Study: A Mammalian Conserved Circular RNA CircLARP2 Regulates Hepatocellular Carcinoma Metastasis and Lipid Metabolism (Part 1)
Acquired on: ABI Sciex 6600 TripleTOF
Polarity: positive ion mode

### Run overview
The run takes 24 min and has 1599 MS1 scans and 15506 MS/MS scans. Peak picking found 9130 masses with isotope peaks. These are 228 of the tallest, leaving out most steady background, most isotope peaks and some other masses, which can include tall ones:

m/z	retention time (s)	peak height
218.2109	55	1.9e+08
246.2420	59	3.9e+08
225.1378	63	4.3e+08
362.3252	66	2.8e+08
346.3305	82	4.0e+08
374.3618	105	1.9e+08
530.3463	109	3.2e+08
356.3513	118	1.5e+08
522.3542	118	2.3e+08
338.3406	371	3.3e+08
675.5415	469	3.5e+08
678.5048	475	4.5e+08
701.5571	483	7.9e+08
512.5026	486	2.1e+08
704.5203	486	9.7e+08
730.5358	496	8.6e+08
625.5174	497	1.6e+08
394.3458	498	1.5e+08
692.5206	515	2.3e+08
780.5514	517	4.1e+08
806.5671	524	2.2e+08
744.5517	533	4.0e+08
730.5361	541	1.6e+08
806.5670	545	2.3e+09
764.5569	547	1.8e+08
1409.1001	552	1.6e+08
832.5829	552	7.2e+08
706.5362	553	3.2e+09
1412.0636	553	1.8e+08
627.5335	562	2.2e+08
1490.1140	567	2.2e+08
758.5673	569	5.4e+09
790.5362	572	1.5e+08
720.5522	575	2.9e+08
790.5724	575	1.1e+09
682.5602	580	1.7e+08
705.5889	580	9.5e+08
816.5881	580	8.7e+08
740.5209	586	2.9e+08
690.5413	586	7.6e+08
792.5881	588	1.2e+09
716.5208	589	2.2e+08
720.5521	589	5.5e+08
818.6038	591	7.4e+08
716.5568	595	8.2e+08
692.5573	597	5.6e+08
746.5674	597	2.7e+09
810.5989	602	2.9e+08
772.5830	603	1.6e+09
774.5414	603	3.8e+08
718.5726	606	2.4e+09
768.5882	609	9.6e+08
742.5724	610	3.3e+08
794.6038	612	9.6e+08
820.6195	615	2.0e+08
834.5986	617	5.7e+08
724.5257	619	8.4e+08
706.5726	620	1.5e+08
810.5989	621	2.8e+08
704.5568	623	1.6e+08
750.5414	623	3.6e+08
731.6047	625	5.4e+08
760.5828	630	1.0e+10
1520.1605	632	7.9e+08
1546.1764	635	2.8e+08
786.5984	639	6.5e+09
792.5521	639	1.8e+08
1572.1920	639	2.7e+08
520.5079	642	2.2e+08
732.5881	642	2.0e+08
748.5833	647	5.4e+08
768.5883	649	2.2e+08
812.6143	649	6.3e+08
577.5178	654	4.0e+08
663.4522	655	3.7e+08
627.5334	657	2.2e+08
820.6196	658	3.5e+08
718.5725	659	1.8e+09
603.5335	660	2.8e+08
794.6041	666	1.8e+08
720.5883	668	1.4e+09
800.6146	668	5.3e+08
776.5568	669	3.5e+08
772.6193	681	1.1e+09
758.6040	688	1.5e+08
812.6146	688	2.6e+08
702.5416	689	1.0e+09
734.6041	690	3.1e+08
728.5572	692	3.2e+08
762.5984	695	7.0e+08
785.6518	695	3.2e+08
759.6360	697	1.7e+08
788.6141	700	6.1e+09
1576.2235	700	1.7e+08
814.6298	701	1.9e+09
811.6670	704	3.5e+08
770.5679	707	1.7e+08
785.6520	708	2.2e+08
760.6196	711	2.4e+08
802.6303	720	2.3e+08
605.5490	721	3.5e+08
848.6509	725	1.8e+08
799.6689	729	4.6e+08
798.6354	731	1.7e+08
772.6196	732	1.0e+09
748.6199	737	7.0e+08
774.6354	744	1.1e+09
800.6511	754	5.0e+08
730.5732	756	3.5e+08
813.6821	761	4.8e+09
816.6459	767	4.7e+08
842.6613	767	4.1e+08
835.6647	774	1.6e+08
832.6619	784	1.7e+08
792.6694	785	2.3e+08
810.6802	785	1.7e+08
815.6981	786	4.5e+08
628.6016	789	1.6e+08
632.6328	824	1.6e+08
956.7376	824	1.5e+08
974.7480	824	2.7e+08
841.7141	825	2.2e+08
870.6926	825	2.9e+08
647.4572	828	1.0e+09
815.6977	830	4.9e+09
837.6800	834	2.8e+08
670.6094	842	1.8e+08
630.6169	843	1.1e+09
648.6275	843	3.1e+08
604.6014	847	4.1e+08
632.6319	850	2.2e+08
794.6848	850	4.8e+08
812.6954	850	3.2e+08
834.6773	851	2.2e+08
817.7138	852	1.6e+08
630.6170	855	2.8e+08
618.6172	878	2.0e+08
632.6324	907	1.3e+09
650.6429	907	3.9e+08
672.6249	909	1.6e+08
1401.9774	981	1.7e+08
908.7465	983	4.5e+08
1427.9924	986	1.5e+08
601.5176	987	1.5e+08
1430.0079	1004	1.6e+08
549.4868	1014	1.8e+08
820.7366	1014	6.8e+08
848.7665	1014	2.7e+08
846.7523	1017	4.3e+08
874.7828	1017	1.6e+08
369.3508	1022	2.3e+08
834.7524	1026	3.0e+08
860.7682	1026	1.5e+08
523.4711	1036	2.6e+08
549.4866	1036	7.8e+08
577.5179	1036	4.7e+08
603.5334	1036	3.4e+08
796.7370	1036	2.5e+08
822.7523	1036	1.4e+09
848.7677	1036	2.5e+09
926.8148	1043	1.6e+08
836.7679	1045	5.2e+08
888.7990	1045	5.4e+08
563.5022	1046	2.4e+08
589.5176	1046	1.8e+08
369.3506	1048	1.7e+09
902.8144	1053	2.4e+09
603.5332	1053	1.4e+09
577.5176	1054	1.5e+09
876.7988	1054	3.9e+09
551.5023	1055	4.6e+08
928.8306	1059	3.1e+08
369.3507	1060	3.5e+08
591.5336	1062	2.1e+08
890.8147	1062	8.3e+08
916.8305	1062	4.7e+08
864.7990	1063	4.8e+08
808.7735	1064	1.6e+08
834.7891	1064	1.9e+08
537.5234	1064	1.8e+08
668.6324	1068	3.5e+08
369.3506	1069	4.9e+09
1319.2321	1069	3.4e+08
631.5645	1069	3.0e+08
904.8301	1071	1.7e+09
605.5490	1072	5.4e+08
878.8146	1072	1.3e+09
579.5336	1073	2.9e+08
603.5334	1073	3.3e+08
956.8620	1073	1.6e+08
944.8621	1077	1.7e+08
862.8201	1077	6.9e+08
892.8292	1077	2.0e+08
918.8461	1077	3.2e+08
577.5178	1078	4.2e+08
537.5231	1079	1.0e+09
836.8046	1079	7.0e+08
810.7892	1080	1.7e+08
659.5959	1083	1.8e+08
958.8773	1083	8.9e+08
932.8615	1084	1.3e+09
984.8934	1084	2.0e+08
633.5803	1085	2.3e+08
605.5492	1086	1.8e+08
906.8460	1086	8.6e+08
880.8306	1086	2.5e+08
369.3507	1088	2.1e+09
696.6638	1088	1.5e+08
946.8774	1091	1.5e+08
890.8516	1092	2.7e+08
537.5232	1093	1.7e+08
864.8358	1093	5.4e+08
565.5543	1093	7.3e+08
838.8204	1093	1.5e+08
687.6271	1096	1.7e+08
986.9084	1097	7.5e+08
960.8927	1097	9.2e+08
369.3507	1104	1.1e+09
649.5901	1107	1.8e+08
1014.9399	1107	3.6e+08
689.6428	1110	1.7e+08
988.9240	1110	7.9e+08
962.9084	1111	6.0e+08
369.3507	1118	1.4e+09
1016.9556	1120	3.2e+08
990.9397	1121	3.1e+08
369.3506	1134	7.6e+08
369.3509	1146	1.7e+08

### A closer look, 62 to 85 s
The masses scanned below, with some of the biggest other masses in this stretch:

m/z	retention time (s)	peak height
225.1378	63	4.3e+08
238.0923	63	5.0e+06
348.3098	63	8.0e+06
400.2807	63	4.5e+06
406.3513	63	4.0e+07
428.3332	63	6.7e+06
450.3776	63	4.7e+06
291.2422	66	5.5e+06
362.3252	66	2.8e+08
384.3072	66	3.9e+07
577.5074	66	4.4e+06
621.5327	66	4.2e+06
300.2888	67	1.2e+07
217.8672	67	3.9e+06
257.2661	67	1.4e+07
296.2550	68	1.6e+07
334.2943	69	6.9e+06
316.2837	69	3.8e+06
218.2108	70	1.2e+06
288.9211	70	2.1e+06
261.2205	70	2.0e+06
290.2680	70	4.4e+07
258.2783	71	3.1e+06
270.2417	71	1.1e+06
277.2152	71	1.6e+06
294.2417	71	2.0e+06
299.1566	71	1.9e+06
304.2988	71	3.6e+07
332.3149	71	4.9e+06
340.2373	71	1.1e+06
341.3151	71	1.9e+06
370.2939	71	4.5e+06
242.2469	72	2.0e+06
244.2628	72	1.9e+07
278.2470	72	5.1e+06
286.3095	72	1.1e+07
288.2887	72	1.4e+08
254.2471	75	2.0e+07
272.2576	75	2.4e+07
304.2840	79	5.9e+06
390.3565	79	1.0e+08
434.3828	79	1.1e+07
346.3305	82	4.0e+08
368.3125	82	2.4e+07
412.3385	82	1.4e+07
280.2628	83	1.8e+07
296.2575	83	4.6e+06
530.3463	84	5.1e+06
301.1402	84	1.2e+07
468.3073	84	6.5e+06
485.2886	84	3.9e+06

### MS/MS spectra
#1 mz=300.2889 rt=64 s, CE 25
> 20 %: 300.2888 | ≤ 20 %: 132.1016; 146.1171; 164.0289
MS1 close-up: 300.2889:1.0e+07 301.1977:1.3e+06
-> Composition C18H38NO2+; not identified further. Estimated probability 0.96.
Fragment ions: 132.1016 C6H14NO2+; 146.1171 C7H16NO2+; 300.2888 C18H38NO2+ (precursor)

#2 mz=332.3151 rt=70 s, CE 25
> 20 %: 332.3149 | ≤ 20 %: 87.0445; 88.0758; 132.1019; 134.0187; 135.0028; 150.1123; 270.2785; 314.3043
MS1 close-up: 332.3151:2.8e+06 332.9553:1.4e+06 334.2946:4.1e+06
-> Likely formula C19H41NO3 ([M+H]+, ion C19H42NO3+). Estimated probability 0.81.
Structure candidates for C19H41NO3 [M+H]+, most likely first: 20% CCCCCCCCCCCCCN(CCO)CCOCCO (in silico); 80% other
Fragment ions: 87.0445 C4H7O2+; 88.0758 C4H10NO+; 132.1019 C6H14NO2+; 150.1123 C6H16NO3+; 270.2785 C17H36NO+ (C2H6O2 lost); 332.3149 C19H42NO3+ (precursor)

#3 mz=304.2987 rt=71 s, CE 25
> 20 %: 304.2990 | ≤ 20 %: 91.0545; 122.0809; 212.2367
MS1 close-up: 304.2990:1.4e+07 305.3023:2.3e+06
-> Composition C21H38N+; not identified further. Estimated probability 1.00. Likely class: Benzene and substituted derivatives.
Fragment ions: 91.0545 C7H7+; 212.2367 C14H30N+ (C7H8 lost); 304.2990 C21H38N+ (precursor)

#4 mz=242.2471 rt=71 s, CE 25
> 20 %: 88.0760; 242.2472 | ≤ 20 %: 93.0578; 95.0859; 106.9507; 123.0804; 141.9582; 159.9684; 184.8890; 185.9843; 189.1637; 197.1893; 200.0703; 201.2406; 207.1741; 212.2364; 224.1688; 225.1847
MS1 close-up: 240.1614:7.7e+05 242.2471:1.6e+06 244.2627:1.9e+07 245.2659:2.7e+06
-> Composition C15H32NO+; not identified further. May be an in-source fragment. Estimated probability 1.00.
Fragment ions: 88.0760 C4H10NO+; 197.1893 C13H25O+ (C2H7N lost); 242.2472 C15H32NO+ (precursor)

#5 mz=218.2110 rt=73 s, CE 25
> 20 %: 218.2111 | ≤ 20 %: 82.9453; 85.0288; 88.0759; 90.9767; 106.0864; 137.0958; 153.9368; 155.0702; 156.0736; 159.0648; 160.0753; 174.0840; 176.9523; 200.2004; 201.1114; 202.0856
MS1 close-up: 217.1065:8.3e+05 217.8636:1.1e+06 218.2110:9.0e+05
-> Composition C12H28NO2+; not identified further. This scan alone may not settle the call. The spectrum may be mixed.

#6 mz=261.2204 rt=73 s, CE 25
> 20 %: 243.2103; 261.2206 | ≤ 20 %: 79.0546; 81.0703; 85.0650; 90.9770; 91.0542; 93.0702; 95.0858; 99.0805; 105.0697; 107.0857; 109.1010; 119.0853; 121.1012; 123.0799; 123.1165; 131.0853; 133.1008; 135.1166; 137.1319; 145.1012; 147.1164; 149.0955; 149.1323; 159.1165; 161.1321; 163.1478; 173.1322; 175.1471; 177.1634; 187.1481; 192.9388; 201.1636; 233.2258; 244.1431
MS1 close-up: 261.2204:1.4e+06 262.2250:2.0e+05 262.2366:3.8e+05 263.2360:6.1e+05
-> Composition C18H29O+; not identified further. Estimated probability 1.00.
Fragment ions: 79.0546 C6H7+; 81.0703 C6H9+; 85.0650 C5H9O+; 91.0542 C7H7+; 93.0702 C7H9+; 95.0858 C7H11+; 99.0805 C6H11O+; 105.0697 C8H9+; 107.0857 C8H11+; 109.1010 C8H13+; 119.0853 C9H11+; 121.1012 C9H13+; 123.0799 C8H11O+; 123.1165 C9H15+; 131.0853 C10H11+; 133.1008 C10H13+; 135.1166 C10H15+; 137.1319 C10H17+; 145.1012 C11H13+; 147.1164 C11H15+; 149.0955 C10H13O+; 149.1323 C11H17+; 159.1165 C12H15+; 161.1321 C12H17+; 163.1478 C12H19+ (C6H10O lost); 173.1322 C13H17+ (C5H12O lost); 177.1634 C13H21+ (C5H8O lost); 187.1481 C14H19+ (C4H10O lost); 201.1636 C15H21+ (C3H8O lost); 233.2258 C17H29+ (CO lost); 243.2103 C18H27+ (H2O lost); 261.2206 C18H29O+ (precursor)

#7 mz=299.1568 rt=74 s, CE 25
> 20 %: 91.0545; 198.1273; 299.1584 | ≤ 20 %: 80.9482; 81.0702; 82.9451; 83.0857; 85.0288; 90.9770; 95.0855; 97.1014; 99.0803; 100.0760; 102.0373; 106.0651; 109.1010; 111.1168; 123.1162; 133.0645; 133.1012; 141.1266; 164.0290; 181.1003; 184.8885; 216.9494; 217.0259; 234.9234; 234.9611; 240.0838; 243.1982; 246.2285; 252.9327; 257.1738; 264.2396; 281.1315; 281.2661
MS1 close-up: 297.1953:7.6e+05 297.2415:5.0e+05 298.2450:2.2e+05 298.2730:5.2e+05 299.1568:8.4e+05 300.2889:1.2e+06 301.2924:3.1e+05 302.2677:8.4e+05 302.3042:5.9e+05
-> Composition C18H23N2S+; not identified further. Estimated probability 0.98. Likely class: Benzene and substituted derivatives.
Fragment ions: 91.0545 C7H7+; 106.0651 C7H8N+; 181.1003 C14H13+; 198.1273 C14H16N+; 299.1584 C18H23N2S+ (precursor)

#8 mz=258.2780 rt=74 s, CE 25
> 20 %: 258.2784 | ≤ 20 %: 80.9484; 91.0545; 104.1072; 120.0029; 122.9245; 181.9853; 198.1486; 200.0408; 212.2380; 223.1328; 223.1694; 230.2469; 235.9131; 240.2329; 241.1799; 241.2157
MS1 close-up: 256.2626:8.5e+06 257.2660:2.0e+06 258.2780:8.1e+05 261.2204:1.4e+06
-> Best ion formula, uncertain: C16H36NO+.

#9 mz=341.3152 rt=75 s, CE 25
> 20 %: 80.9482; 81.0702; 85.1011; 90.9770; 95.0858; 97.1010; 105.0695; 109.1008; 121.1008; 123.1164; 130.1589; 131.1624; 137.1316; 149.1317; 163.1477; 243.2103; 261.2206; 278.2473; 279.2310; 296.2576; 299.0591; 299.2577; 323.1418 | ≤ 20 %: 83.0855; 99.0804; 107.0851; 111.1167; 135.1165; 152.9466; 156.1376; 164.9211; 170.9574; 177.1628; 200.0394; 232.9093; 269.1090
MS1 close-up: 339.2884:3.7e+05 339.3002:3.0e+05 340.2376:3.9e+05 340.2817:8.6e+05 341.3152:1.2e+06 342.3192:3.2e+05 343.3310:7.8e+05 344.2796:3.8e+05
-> Best ion formula, uncertain: C20H41N2O2+. The call may need more than this one scan.

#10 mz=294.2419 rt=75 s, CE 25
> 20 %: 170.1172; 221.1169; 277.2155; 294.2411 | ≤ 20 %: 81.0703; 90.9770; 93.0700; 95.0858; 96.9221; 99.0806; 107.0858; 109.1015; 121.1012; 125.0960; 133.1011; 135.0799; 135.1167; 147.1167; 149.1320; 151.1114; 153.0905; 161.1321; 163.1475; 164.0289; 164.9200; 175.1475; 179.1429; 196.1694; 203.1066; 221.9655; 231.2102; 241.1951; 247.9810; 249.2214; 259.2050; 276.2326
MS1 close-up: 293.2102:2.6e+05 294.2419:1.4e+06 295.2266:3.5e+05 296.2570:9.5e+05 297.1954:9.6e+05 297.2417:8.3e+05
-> Composition C18H32NO2+; not identified further. Estimated probability 0.98.
Fragment ions: 81.0703 C6H9+; 93.0700 C7H9+; 95.0858 C7H11+; 99.0806 C6H11O+; 107.0858 C8H11+; 109.1015 C8H13+; 121.1012 C9H13+; 125.0960 C8H13O+; 133.1011 C10H13+; 135.0799 C9H11O+; 135.1167 C10H15+; 147.1167 C11H15+; 149.1320 C11H17+; 151.1114 C10H15O+; 153.0905 C9H13O2+; 161.1321 C12H17+; 163.1475 C12H19+; 170.1172 C9H16NO2+; 175.1475 C13H19+; 179.1429 C12H19O+; 196.1694 C12H22NO+ (C6H10O lost); 231.2102 C17H27+ (CH5NO2 lost); 241.1951 C18H25+ (2 H2O + NH3 lost); 249.2214 C17H29O+ (CH3NO lost); 259.2050 C18H27O+ (H2O + NH3 lost); 276.2326 C18H30NO+ (H2O lost); 277.2155 C18H29O2+ (NH3 lost); 294.2411 C18H32NO2+ (precursor)

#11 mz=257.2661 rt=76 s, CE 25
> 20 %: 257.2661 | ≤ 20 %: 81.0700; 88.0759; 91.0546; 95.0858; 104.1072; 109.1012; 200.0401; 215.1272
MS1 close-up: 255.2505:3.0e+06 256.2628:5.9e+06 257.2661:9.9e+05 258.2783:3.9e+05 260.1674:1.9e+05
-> Likely formula C16H33NO ([M+H]+, ion C16H34NO+). What was isolated is the M+1 isotope of that ion. Estimated probability 0.74.

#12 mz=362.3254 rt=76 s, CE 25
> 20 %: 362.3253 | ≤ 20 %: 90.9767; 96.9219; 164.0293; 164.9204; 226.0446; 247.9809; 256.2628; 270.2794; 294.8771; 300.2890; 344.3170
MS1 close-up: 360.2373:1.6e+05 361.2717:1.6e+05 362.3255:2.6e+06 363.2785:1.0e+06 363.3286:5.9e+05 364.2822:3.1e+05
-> Likely formula C20H43NO4 ([M+H]+, ion C20H44NO4+). Estimated probability 0.85.
Structure candidates for C20H43NO4 [M+H]+, most likely first: 36% CCCCCCCCCCCCN(CCOCCO)CCOCCO; 64% other
Fragment ions: 256.2628 C16H34NO+; 270.2794 C17H36NO+ (C3H8O3 lost); 300.2890 C18H38NO2+ (C2H6O2 lost); 344.3170 C20H42NO3+ (H2O lost); 362.3253 C20H44NO4+ (precursor)

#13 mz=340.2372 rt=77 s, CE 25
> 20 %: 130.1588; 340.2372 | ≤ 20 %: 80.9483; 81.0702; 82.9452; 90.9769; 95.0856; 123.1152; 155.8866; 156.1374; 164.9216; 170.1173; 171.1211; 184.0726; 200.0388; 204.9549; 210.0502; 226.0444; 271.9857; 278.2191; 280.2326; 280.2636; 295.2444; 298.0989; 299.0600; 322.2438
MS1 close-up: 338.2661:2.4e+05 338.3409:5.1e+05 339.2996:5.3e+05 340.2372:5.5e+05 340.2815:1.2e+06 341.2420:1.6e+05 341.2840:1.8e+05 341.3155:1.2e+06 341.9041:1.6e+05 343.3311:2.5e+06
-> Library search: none. No confident formula. Small ions: 130.1588 C8H20N+, 95.0856 C7H11+, 81.0702 C6H9+. The spectrum may be mixed.

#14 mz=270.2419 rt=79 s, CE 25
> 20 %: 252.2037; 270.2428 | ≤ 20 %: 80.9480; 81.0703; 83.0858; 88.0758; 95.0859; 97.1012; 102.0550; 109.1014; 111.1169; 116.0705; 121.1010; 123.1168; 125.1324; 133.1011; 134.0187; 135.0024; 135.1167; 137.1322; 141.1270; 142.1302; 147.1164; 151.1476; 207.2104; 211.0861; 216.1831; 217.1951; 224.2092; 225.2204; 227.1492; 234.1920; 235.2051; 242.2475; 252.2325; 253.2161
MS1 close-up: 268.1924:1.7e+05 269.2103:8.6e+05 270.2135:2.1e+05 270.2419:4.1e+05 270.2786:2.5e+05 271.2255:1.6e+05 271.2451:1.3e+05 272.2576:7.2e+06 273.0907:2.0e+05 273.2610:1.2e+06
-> Composition C16H32NO2+; not identified further. Estimated probability 0.97. The spectrum may be mixed.
Fragment ions: 81.0703 C6H9+; 83.0858 C6H11+; 88.0758 C4H10NO+; 95.0859 C7H11+; 97.1012 C7H13+; 102.0550 C4H8NO2+; 109.1014 C8H13+; 111.1169 C8H15+; 116.0705 C5H10NO2+; 121.1010 C9H13+; 123.1168 C9H15+; 125.1324 C9H17+; 133.1011 C10H13+; 135.1167 C10H15+; 137.1322 C10H17+; 141.1270 C9H17O+; 147.1164 C11H15+; 151.1476 C11H19+; 207.2104 C15H27+ (CH5NO2 lost); 217.1951 C16H25+ (2 H2O + NH3 lost); 235.2051 C16H27O+ (H2O + NH3 lost); 242.2475 C15H32NO+ (CO lost); 252.2325 C16H30NO+ (H2O lost); 253.2161 C16H29O2+ (NH3 lost); 270.2428 C16H32NO2+ (precursor)

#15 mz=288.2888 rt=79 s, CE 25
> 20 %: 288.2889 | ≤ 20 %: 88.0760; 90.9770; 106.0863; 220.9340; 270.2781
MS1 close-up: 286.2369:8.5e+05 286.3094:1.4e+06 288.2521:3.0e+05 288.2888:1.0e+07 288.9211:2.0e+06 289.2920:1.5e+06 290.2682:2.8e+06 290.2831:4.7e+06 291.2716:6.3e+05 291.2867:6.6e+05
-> Best ion formula, uncertain: C17H38NO2+.

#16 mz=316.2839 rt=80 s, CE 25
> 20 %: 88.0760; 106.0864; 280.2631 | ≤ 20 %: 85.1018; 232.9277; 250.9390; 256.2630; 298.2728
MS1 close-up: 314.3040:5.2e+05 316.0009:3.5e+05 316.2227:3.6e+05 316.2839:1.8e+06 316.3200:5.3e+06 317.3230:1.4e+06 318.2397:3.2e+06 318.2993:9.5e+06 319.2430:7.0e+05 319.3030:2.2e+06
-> Composition C18H38NO3+; not identified further. Estimated probability 0.99.
Fragment ions: 85.1018 C6H13+; 88.0760 C4H10NO+; 106.0864 C4H12NO2+; 256.2630 C16H34NO+ (C2H4O2 lost); 280.2631 C18H34NO+ (2 H2O lost)

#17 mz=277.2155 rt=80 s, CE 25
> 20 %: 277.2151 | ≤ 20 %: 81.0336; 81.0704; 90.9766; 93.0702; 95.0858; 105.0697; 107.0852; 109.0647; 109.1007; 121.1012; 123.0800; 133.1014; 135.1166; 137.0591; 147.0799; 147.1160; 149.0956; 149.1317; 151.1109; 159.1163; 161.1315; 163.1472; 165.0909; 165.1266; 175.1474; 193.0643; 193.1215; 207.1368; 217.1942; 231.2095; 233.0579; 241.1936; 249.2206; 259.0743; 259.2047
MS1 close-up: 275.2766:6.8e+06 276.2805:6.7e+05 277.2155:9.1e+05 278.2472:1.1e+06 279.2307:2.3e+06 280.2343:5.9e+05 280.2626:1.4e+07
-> Composition C18H29O2+; not identified further. This scan alone may not settle the call. Estimated probability 0.98.
Fragment ions: 81.0336 C5H5O+; 81.0704 C6H9+; 93.0702 C7H9+; 95.0858 C7H11+; 105.0697 C8H9+; 107.0852 C8H11+; 109.0647 C7H9O+; 109.1007 C8H13+; 121.1012 C9H13+; 123.0800 C8H11O+; 133.1014 C10H13+; 135.1166 C10H15+; 137.0591 C8H9O2+; 147.0799 C10H11O+; 147.1160 C11H15+; 149.0956 C10H13O+; 149.1317 C11H17+; 151.1109 C10H15O+; 159.1163 C12H15+; 165.0909 C10H13O2+; 165.1266 C11H17O+; 175.1474 C13H19+; 193.1215 C12H17O2+ (C6H12 lost); 249.2206 C17H29O+ (CO lost); 277.2151 C18H29O2+ (precursor)

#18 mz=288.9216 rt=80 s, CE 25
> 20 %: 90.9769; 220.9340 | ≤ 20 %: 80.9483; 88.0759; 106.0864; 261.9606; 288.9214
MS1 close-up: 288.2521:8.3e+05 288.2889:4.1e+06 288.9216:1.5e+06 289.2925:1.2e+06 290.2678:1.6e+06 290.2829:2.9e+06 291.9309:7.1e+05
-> Reads as inorganic or metal-containing ion. Estimated probability 0.80.

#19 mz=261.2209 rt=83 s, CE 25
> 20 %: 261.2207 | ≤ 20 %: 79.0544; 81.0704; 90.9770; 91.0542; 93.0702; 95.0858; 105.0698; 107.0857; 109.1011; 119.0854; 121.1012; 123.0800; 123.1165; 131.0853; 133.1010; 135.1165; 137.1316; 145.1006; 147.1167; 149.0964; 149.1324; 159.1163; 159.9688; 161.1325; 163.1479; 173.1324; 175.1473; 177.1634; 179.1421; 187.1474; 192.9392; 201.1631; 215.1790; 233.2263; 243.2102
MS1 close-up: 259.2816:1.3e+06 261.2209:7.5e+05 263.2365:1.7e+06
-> Composition C18H29O+; not identified further. Estimated probability 1.00.
Fragment ions: 79.0544 C6H7+; 81.0704 C6H9+; 91.0542 C7H7+; 93.0702 C7H9+; 95.0858 C7H11+; 105.0698 C8H9+; 107.0857 C8H11+; 109.1011 C8H13+; 119.0854 C9H11+; 121.1012 C9H13+; 123.0800 C8H11O+; 123.1165 C9H15+; 131.0853 C10H11+; 133.1010 C10H13+; 135.1165 C10H15+; 137.1316 C10H17+; 145.1006 C11H13+; 147.1167 C11H15+; 149.0964 C10H13O+; 149.1324 C11H17+; 159.1163 C12H15+; 161.1325 C12H17+; 163.1479 C12H19+ (C6H10O lost); 173.1324 C13H17+ (C5H12O lost); 175.1473 C13H19+ (C5H10O lost); 177.1634 C13H21+ (C5H8O lost); 187.1474 C14H19+ (C4H10O lost); 201.1631 C15H21+ (C3H8O lost); 215.1790 C16H23+ (C2H6O lost); 233.2263 C17H29+ (CO lost); 243.2102 C18H27+ (H2O lost); 261.2207 C18H29O+ (precursor)

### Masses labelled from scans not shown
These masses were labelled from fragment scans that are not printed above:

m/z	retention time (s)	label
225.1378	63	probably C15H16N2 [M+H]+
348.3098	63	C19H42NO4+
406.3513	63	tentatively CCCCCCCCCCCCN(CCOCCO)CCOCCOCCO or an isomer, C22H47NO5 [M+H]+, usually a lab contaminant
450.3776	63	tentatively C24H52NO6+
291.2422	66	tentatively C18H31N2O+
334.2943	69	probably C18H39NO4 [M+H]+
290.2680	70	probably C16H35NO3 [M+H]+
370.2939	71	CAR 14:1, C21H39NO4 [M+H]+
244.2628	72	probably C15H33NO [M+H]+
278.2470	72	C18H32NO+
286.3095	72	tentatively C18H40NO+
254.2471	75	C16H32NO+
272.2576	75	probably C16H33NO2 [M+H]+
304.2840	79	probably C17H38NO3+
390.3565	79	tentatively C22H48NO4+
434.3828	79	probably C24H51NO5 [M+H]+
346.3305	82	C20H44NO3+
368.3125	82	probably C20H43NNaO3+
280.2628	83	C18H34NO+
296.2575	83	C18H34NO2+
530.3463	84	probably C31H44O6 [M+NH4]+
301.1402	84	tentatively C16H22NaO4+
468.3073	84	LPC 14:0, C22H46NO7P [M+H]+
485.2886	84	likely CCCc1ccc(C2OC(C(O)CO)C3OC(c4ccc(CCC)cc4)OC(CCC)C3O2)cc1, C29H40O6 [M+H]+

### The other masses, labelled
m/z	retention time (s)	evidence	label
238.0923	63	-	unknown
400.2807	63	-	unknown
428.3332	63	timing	probably [M+Na]+ of the molecule that gives 406.3513 (tentatively CCCCCCCCCCCCN(CCOCCO)CCOCCOCCO or an isomer), usually a lab contaminant
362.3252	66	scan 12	probably C20H43NO4 [M+H]+
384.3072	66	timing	probably [M+Na]+ of the molecule that gives 362.3252 (C20H43NO4)
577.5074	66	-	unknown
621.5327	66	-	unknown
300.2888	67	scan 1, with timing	C18H38NO2+, probably an in-source fragment of the molecule that gives 362.3252 (C20H43NO4)
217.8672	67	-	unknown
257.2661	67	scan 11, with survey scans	probably an isotope peak of 256.2626
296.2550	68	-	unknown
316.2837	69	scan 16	C18H38NO3+
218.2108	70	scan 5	probably C12H28NO2+ (the spectrum may be mixed)
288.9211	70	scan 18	probably an inorganic or metal-containing ion
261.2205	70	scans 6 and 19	C18H29O+
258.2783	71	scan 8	tentatively C16H36NO+
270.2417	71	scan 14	C16H32NO2+ (the spectrum may be mixed)
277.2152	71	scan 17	probably C18H29O2+
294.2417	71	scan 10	C18H32NO2+
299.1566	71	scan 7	C18H23N2S+
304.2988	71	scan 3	C21H38N+
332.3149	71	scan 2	probably C19H41NO3 [M+H]+
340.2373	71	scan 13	unknown
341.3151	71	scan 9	tentatively C20H41N2O2+
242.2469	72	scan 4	C15H32NO+
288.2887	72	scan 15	tentatively C17H38NO2+
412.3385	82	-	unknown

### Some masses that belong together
- At 63 s, 2 masses probably come from one molecule, tentatively CCCCCCCCCCCCN(CCOCCO)CCOCCOCCO or an isomer (C22H47NO5), usually a lab contaminant: 406.3513 [M+H]+ and 428.3332 [M+Na]+.
- At 66 s, 3 masses probably come from one molecule, C20H43NO4: 362.3252 [M+H]+, 384.3072 [M+Na]+ and 300.2888 fragment.